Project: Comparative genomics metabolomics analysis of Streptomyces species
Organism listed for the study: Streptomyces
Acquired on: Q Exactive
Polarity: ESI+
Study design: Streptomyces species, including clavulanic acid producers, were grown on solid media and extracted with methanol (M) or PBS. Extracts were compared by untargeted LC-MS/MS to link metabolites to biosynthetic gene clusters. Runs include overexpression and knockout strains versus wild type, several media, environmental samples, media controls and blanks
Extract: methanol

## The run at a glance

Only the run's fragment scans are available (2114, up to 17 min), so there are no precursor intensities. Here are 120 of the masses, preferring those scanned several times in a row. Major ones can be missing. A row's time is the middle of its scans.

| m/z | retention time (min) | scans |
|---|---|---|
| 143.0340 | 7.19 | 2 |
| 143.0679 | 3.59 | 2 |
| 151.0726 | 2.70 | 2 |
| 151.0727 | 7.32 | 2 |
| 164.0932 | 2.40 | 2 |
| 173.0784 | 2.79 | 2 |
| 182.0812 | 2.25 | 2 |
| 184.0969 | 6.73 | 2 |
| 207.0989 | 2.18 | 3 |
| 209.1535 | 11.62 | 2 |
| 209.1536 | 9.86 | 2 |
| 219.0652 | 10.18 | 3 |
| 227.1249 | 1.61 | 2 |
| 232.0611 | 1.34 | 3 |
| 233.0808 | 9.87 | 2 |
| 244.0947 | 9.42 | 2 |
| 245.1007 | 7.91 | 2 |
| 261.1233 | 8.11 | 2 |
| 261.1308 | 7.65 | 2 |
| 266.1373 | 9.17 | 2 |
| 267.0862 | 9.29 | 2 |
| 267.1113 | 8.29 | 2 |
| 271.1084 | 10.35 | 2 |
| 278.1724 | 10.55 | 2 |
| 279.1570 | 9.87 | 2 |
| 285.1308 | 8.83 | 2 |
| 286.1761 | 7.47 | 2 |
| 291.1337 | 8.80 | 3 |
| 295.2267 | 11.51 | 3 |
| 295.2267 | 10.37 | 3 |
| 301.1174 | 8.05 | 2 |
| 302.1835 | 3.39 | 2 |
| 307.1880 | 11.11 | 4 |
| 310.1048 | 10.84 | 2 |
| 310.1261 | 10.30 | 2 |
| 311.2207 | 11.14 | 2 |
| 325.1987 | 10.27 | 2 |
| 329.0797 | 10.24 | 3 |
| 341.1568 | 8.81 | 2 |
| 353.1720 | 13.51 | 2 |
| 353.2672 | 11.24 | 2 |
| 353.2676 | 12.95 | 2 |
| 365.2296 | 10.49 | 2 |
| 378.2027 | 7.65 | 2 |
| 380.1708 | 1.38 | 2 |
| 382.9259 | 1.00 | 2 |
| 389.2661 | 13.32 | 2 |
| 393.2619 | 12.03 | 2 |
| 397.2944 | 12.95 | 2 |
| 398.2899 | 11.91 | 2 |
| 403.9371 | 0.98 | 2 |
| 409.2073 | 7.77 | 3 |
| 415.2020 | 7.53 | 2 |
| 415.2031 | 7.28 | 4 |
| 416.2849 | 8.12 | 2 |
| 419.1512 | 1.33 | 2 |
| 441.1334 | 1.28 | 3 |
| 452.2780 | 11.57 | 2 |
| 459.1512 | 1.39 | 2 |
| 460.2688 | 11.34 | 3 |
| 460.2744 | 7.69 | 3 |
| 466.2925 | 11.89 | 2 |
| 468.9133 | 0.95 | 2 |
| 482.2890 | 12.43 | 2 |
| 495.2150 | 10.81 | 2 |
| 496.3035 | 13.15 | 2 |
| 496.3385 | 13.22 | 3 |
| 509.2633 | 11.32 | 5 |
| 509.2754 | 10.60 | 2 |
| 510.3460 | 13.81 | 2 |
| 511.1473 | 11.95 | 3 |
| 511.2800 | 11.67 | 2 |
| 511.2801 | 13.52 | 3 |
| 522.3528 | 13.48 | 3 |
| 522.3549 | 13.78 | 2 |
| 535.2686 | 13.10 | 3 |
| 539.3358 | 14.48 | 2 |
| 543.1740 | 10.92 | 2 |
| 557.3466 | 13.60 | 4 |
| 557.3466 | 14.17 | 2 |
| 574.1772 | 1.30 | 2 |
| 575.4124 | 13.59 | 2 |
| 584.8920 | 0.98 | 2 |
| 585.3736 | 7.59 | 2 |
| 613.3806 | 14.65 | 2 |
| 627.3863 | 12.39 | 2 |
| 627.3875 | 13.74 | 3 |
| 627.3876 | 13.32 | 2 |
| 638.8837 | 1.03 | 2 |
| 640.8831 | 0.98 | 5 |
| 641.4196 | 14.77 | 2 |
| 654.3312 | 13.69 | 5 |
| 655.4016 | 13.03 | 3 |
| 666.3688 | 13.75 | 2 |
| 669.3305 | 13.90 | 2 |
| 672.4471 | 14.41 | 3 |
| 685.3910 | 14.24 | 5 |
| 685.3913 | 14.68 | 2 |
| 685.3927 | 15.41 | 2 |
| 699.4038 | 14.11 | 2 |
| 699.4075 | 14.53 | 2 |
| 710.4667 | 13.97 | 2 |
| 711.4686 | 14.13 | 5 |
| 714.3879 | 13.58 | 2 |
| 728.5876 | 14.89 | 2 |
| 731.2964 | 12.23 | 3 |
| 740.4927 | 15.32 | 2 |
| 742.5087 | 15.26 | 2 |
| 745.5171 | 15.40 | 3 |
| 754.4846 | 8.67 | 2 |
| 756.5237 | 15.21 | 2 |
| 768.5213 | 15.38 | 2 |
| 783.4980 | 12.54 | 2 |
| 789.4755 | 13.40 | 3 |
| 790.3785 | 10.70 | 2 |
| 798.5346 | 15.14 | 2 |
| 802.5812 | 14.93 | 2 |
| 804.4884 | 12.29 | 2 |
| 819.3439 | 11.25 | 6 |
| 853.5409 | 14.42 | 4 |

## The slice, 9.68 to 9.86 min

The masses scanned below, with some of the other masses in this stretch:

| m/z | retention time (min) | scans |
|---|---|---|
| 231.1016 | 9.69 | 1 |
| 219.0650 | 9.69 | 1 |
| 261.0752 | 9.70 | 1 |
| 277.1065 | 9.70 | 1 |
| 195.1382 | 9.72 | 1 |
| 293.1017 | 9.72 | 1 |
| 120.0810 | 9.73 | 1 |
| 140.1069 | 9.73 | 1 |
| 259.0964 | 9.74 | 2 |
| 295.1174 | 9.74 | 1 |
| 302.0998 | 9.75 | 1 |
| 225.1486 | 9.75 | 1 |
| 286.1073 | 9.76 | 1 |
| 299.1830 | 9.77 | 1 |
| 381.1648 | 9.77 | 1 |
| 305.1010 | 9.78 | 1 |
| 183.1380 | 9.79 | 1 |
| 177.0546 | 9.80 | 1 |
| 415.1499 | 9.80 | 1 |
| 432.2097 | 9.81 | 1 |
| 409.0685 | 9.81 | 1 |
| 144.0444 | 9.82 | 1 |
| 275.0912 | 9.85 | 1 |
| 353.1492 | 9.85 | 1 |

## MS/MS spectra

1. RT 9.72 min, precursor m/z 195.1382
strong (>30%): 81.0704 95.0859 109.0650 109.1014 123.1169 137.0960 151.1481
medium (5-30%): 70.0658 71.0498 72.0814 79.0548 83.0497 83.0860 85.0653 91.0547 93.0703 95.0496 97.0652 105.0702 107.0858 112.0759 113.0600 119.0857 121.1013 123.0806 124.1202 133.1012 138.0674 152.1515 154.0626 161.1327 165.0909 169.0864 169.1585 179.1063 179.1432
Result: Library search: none. Formula: undetermined. Neutral losses: CO2 to 151.1481. Fragments with one fitting formula: 161.1327 C12H17+, 151.1481 C11H19+, 137.0960 C9H13O+, 133.1012 C10H13+, 123.1169 C9H15+, 123.0806 C8H11O+, 121.1013 C9H13+, 119.0857 C9H11+, 113.0600 C6H9O2+, 109.1014 C8H13+, 109.0650 C7H9O+, 107.0858 C8H11+, 105.0702 C8H9+, 97.0652 C6H9O+, 95.0859 C7H11+, 95.0496 C6H7O+, 93.0703 C7H9+, 91.0547 C7H7+, 85.0653 C5H9O+, 83.0860 C6H11+, 83.0497 C5H7O+, 81.0704 C6H9+, 79.0548 C6H7+, 72.0814 C4H10N+, 71.0498 C4H7O+. Commonly read as 91.0547 (benzyl or tropylium), though other structures fit.

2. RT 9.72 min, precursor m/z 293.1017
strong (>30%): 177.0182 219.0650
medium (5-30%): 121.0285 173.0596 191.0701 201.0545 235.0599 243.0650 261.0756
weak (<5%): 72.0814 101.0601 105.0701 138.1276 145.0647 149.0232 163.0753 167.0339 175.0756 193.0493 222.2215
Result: C15H17O6+; most likely C15H16O6 as [M+H]+. No structure assigned. Class: Isocoumarins and derivatives.
Annotated peaks: 261.0756 = C14H13O5+ (loss of CH4O); 243.0650 = C14H11O4+; 235.0599 = C12H11O5+ (loss of C3H6O); 219.0650 = C12H11O4+ (loss of C3H6O2); 201.0545 = C12H9O3+ (loss of C3H8O3); 191.0701 = C11H11O3+ (loss of C4H6O3); 177.0182 = C9H5O4+ (loss of C6H12O2); 173.0596 = C11H9O2+ (loss of C4H8O4); 163.0753 = C10H11O2+ (loss of C5H6O4); 121.0285 = C7H5O2+ (loss of C8H12O4)

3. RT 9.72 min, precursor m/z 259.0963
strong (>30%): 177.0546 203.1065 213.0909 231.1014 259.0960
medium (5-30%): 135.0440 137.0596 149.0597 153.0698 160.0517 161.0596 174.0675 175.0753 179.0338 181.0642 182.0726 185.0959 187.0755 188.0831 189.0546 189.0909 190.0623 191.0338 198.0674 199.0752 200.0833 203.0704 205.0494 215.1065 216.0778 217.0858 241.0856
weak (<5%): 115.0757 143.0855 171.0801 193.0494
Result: Ion formula C15H15O4+; adduct and structure open. Class: Isocoumarins and derivatives.
Annotated peaks: 259.0960 = C15H15O4+ precursor; 241.0856 = C15H13O3+ (loss of H2O); 231.1014 = C14H15O3+ (loss of CO); 217.0858 = C13H13O3+ (loss of C2H2O); 215.1065 = C14H15O2+ (loss of CO2); 213.0909 = C14H13O2+ (loss of CH2O2); 205.0494 = C11H9O4+ (loss of C4H6); 203.1065 = C13H15O2+ (loss of C2O2); 203.0704 = C12H11O3+ (loss of C3H4O); 199.0752 = C13H11O2+ (loss of C2H4O2); 198.0674 = C13H10O2+•; 193.0494 = C10H9O4+ (loss of C5H6); 191.0338 = C10H7O4+ (loss of C5H8); 190.0623 = C11H10O3+•; 189.0909 = C12H13O2+ (loss of C3H2O2); 189.0546 = C11H9O3+ (loss of C4H6O); 188.0831 = C12H12O2+•; 187.0755 = C12H11O2+ (loss of C3H4O2); 185.0959 = C13H13O+ (loss of C2H2O3); 179.0338 = C9H7O4+ (loss of C6H8); 177.0546 = C10H9O3+ (loss of C5H6O); 175.0753 = C11H11O2+ (loss of C4H4O2); 174.0675 = C11H10O2+•; 171.0801 = C12H11O+ (loss of C3H4O3); 161.0596 = C10H9O2+ (loss of C5H6O2); 153.0698 = C12H9+ (loss of C3H6O4); 149.0597 = C9H9O2+ (loss of C6H6O2); 143.0855 = C11H11+ (loss of C4H4O4); 137.0596 = C8H9O2+ (loss of C7H6O2); 135.0440 = C8H7O2+ (loss of C7H8O2)

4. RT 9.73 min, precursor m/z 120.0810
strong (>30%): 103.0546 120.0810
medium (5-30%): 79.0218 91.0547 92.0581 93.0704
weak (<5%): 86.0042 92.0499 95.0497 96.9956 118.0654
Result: Ion formula C8H10N+; adduct and structure open. Class: Organonitrogen compounds.
Annotated peaks: 120.0810 = C8H10N+ precursor; 103.0546 = C8H7+ (loss of NH3); 93.0704 = C7H9+ (loss of HCN); 92.0499 = C6H6N+ (loss of C2H4); 91.0547 = C7H7+ (loss of CH3N)

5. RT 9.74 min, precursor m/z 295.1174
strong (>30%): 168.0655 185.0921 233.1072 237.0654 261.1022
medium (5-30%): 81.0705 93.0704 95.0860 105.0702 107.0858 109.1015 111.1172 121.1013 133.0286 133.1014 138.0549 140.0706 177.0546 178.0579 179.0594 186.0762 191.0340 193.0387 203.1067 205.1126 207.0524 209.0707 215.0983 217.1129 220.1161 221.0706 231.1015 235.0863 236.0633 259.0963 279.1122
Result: Likely calcium adduct ion: CaC10H22N3O3Na+.

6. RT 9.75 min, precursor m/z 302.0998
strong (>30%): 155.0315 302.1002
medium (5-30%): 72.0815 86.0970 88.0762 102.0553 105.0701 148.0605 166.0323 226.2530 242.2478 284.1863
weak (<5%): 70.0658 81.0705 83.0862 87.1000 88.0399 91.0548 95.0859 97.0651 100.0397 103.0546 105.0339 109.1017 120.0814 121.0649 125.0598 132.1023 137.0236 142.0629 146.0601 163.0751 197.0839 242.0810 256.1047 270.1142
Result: C14H17NNaO5+; most likely C14H17NO5 as [M+Na]+. No structure assigned.
Annotated peaks: 302.1002 = C14H17NNaO5+ precursor; 242.0810 = C14H12NO3+; 197.0839 = C13H11NO+•; 163.0751 = C10H11O2+ (loss of C4H6NNaO3); 155.0315 = C5H8NaO4+ (loss of C9H9NO); 148.0605 = C5H10NO4+ (loss of C9H7NaO); 146.0601 = C9H8NO+ (loss of C5H9NaO4); 142.0629 = C8H9NNa+ (loss of C6H8O5); 137.0236 = C7H5O3+ (loss of C7H12NNaO2); 132.1023 = C6H14NO2+ (loss of C8H3NaO3); 125.0598 = C7H9O2+ (loss of C7H8NNaO3); 121.0649 = C8H9O+ (loss of C6H8NNaO4); 120.0814 = C8H10N+ (loss of C6H7NaO5); 109.1017 = C8H13+ (loss of C6H4NNaO5); 105.0701 = C8H9+ (loss of C6H8NNaO5); 105.0339 = C7H5O+ (loss of C7H12NNaO4); 103.0546 = C8H7+ (loss of C6H10NNaO5); 102.0553 = C4H8NO2+; 100.0397 = C4H6NO2+; 97.0651 = C6H9O+; 95.0859 = C7H11+; 91.0548 = C7H7+; 88.0762 = C4H10NO+; 88.0399 = C3H6NO2+; 86.0970 = C5H12N+; 83.0862 = C6H11+; 81.0705 = C6H9+; 72.0815 = C4H10N+; 70.0658 = C4H8N+

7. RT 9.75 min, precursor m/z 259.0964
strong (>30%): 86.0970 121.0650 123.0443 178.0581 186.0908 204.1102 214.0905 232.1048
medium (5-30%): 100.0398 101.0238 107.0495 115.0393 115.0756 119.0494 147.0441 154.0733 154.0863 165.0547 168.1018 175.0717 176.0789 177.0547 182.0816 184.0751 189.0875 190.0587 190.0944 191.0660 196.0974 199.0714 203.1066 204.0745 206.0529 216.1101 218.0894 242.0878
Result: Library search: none. Formula: undetermined. Fragments with one fitting formula: 154.0863 C8H12NO2+, 123.0443 C7H7O2+, 121.0650 C8H9O+, 115.0393 C5H7O3+, 107.0495 C7H7O+, 101.0238 C4H5O3+, 100.0398 C4H6NO2+, 86.0970 C5H12N+.

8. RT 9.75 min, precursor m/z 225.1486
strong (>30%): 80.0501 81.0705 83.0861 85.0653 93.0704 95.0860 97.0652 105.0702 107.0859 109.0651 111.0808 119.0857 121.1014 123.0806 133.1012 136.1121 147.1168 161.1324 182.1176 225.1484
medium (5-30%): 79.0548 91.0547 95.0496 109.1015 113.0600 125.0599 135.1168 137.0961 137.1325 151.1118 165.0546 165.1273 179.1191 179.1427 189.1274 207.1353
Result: C13H21O3+; most likely C13H20O3 as [M+H]+. No structure assigned.
Annotated peaks: 225.1484 = C13H21O3+ precursor; 189.1274 = C13H17O+ (loss of 2 H2O); 179.1427 = C12H19O+ (loss of CH2O2); 165.1273 = C11H17O+ (loss of C2H4O2); 161.1324 = C12H17+ (loss of CH2O2 + H2O); 151.1118 = C10H15O+ (loss of C3H6O2); 147.1168 = C11H15+ (loss of C2H6O3); 137.1325 = C10H17+ (loss of C3H4O3); 137.0961 = C9H13O+ (loss of C4H8O2); 135.1168 = C10H15+ (loss of C3H6O3); 133.1012 = C10H13+ (loss of C3H8O3); 125.0599 = C7H9O2+ (loss of C6H12O); 123.0806 = C8H11O+ (loss of C5H10O2); 121.1014 = C9H13+ (loss of C4H8O3); 119.0857 = C9H11+ (loss of C4H10O3); 113.0600 = C6H9O2+ (loss of C7H12O); 111.0808 = C7H11O+ (loss of C6H10O2); 109.1015 = C8H13+ (loss of C5H8O3); 109.0651 = C7H9O+ (loss of C6H12O2); 107.0859 = C8H11+ (loss of C5H10O3); 105.0702 = C8H9+ (loss of C5H12O3); 97.0652 = C6H9O+ (loss of C7H12O2); 95.0860 = C7H11+ (loss of C6H10O3); 95.0496 = C6H7O+ (loss of C7H14O2); 93.0704 = C7H9+ (loss of C6H12O3); 91.0547 = C7H7+ (loss of C6H14O3); 85.0653 = C5H9O+ (loss of C8H12O2); 83.0861 = C6H11+ (loss of C7H10O3); 81.0705 = C6H9+ (loss of C7H12O3); 79.0548 = C6H7+ (loss of C7H14O3)

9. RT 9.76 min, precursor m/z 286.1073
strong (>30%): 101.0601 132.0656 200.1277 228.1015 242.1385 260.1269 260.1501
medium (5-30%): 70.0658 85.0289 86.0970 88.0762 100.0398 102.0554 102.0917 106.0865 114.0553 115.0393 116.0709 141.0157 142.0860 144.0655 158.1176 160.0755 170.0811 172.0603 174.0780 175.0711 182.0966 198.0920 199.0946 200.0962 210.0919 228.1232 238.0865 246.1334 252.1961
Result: Tentative composition C16H16NO4+. Another ion of the same compound would help confirm this. Some main peaks are unassigned, so the spectrum may be mixed.

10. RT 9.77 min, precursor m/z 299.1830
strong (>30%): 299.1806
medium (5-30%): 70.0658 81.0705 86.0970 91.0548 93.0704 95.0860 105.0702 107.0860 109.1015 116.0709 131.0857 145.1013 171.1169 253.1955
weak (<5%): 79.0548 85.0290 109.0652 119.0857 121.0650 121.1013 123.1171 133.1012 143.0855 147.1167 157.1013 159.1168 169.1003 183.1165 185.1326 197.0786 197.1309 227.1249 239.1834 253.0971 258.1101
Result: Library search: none. Formula: undetermined. Fragments with one fitting formula: 171.1169 C13H15+, 159.1168 C12H15+, 157.1013 C12H13+, 147.1167 C11H15+, 145.1013 C11H13+, 143.0855 C11H11+, 133.1012 C10H13+, 131.0857 C10H11+, 123.1171 C9H15+, 121.1013 C9H13+, 119.0857 C9H11+, 109.1015 C8H13+, 107.0860 C8H11+, 105.0702 C8H9+, 95.0860 C7H11+, 93.0704 C7H9+, 91.0548 C7H7+, 86.0970 C5H12N+, 85.0290 C4H5O2+, 81.0705 C6H9+, 79.0548 C6H7+, 70.0658 C4H8N+. Commonly read as 91.0548 (benzyl or tropylium), 86.0970 (leucine or isoleucine immonium), 70.0658 (proline immonium), though other structures fit.

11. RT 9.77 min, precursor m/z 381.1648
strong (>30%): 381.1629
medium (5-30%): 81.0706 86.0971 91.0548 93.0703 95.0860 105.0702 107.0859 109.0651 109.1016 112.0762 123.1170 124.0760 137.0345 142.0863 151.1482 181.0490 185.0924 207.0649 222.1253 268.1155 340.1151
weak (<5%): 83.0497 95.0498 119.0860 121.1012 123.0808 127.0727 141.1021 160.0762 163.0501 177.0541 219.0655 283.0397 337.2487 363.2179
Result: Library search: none. Formula: undetermined. Fragments with one fitting formula: 151.1482 C11H19+, 142.0863 C7H12NO2+, 124.0760 C7H10NO+, 123.1170 C9H15+, 123.0808 C8H11O+, 121.1012 C9H13+, 119.0860 C9H11+, 112.0762 C6H10NO+, 109.1016 C8H13+, 109.0651 C7H9O+, 107.0859 C8H11+, 105.0702 C8H9+, 95.0860 C7H11+, 95.0498 C6H7O+, 93.0703 C7H9+, 91.0548 C7H7+, 86.0971 C5H12N+, 83.0497 C5H7O+, 81.0706 C6H9+. Commonly read as 91.0548 (benzyl or tropylium), 86.0971 (leucine or isoleucine immonium), though other structures fit.

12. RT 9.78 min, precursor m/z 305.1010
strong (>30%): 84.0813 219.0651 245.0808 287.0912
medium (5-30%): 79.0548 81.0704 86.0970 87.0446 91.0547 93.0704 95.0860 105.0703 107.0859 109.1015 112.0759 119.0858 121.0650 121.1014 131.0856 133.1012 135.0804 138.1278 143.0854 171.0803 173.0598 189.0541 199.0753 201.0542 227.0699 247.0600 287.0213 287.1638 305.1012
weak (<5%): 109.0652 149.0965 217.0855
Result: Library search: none. Candidate ion formulas, none certain: C11H18ClN4O4+, score 0.27. Neutral losses: H2O to 287.0912, C2H4O2 to 245.0808, C5H8O4 to 173.0598. Fragments with one fitting formula: 143.0854 C11H11+, 135.0804 C9H11O+, 133.1012 C10H13+, 131.0856 C10H11+, 121.1014 C9H13+, 121.0650 C8H9O+, 119.0858 C9H11+, 112.0759 C6H10NO+, 109.1015 C8H13+, 107.0859 C8H11+, 105.0703 C8H9+, 95.0860 C7H11+, 93.0704 C7H9+, 91.0547 C7H7+, 87.0446 C4H7O2+, 86.0970 C5H12N+, 84.0813 C5H10N+, 81.0704 C6H9+, 79.0548 C6H7+. Commonly read as 84.0813 (lysine or pipecolate immonium), though other structures fit.

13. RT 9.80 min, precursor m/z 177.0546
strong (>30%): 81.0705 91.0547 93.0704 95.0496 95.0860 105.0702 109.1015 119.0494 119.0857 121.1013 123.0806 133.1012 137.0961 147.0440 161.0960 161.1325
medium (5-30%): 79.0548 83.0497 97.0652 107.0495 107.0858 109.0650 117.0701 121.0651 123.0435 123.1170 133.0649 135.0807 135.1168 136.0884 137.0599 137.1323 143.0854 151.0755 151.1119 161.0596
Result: Ion formula C10H9O3+; adduct and structure open. Some main peaks are unassigned, so the spectrum may be mixed.

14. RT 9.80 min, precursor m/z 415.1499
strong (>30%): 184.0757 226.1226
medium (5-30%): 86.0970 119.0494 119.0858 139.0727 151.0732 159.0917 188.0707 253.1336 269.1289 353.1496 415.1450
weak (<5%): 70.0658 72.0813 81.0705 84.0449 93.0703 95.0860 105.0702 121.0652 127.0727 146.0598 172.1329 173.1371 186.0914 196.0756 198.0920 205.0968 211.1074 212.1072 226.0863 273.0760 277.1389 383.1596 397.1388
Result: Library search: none. Formula: undetermined. Fragments with one fitting formula: 159.0917 C10H11N2+, 119.0858 C9H11+, 86.0970 C5H12N+.

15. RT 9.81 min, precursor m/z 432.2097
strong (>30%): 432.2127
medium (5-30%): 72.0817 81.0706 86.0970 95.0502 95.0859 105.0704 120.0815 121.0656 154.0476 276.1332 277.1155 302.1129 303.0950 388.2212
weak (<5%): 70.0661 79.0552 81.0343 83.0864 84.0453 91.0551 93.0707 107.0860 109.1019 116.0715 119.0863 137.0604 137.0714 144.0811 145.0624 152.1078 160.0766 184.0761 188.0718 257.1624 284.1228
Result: C20H31N3NaO6+; most likely C20H31N3O6 as [M+Na]+. No structure assigned.
Annotated peaks: 432.2127 = C20H31N3NaO6+ precursor; 388.2212 = C19H31N3NaO4+ (loss of CO2); 303.0950 = C13H16N2NaO5+ (loss of C7H15NO); 284.1228 = C10H19N3NaO5+ (loss of C10H12O); 276.1332 = C12H19N3NaO3+ (loss of C8H12O3); 257.1624 = C14H22N2NaO+ (loss of C6H9NO5); 188.0718 = C11H10NO2+; 184.0761 = C12H10NO+; 160.0766 = C10H10NO+; 154.0476 = C5H9NNaO3+; 152.1078 = C9H14NO+; 145.0624 = C8H10NaO+; 144.0811 = C10H10N+; 137.0714 = C7H9N2O+; 137.0604 = C8H9O2+; 121.0656 = C8H9O+; 120.0815 = C8H10N+; 119.0863 = C9H11+; 116.0715 = C5H10NO2+; 109.1019 = C8H13+; 107.0860 = C8H11+; 105.0704 = C8H9+; 95.0859 = C7H11+; 95.0502 = C6H7O+; 93.0707 = C7H9+; 91.0551 = C7H7+; 86.0970 = C5H12N+; 84.0453 = C4H6NO+; 83.0864 = C6H11+; 81.0706 = C6H9+; 81.0343 = C5H5O+; 79.0552 = C6H7+; 72.0817 = C4H10N+; 70.0661 = C4H8N+

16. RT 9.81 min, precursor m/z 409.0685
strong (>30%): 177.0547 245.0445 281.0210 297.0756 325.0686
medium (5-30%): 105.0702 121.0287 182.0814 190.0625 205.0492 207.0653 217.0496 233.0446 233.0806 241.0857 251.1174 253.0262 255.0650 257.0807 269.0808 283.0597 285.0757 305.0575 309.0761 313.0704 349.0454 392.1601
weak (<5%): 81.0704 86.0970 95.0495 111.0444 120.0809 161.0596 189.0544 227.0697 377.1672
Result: Likely metal adduct ion.

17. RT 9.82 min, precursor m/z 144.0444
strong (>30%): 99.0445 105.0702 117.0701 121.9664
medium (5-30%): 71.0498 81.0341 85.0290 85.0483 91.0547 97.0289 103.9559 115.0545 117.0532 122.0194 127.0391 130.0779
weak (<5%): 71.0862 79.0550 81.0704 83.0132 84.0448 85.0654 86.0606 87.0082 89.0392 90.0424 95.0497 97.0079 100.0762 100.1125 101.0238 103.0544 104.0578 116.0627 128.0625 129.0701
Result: Tentative composition C9H6NO+. The call may need more than this one scan. Some main peaks are unassigned, so the spectrum may be mixed.

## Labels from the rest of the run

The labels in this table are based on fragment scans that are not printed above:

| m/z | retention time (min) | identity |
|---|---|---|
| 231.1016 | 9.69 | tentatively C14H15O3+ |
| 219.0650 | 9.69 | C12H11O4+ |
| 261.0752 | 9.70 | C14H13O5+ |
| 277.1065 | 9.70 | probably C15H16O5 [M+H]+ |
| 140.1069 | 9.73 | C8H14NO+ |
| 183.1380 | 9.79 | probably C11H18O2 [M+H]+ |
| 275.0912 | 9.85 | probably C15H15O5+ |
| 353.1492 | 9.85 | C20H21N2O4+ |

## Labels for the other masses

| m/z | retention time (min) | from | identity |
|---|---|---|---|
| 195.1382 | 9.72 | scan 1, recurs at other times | no label (perhaps background, or a peak's tail) |
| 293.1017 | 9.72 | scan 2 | probably C15H16O6 [M+H]+ |
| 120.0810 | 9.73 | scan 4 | C8H10N+ |
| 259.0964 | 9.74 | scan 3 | C15H15O4+ |
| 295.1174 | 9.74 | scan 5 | probably a calcium adduct ion |
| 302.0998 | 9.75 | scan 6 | probably C14H17NO5 [M+Na]+ |
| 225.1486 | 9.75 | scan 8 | probably C13H20O3 [M+H]+ |
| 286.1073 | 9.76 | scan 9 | tentatively C16H16NO4+ (the spectrum may be mixed) |
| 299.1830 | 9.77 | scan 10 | no label |
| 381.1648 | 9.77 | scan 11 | no label |
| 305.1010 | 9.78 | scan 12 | no label |
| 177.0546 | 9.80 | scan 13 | probably C10H9O3+ (the spectrum may be mixed) |
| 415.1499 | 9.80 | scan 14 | no label |
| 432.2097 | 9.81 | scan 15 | probably C20H31N3O6 [M+Na]+ |
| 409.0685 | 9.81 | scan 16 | probably a metal adduct ion |
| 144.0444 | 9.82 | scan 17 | tentatively C9H6NO+ (the spectrum may be mixed) |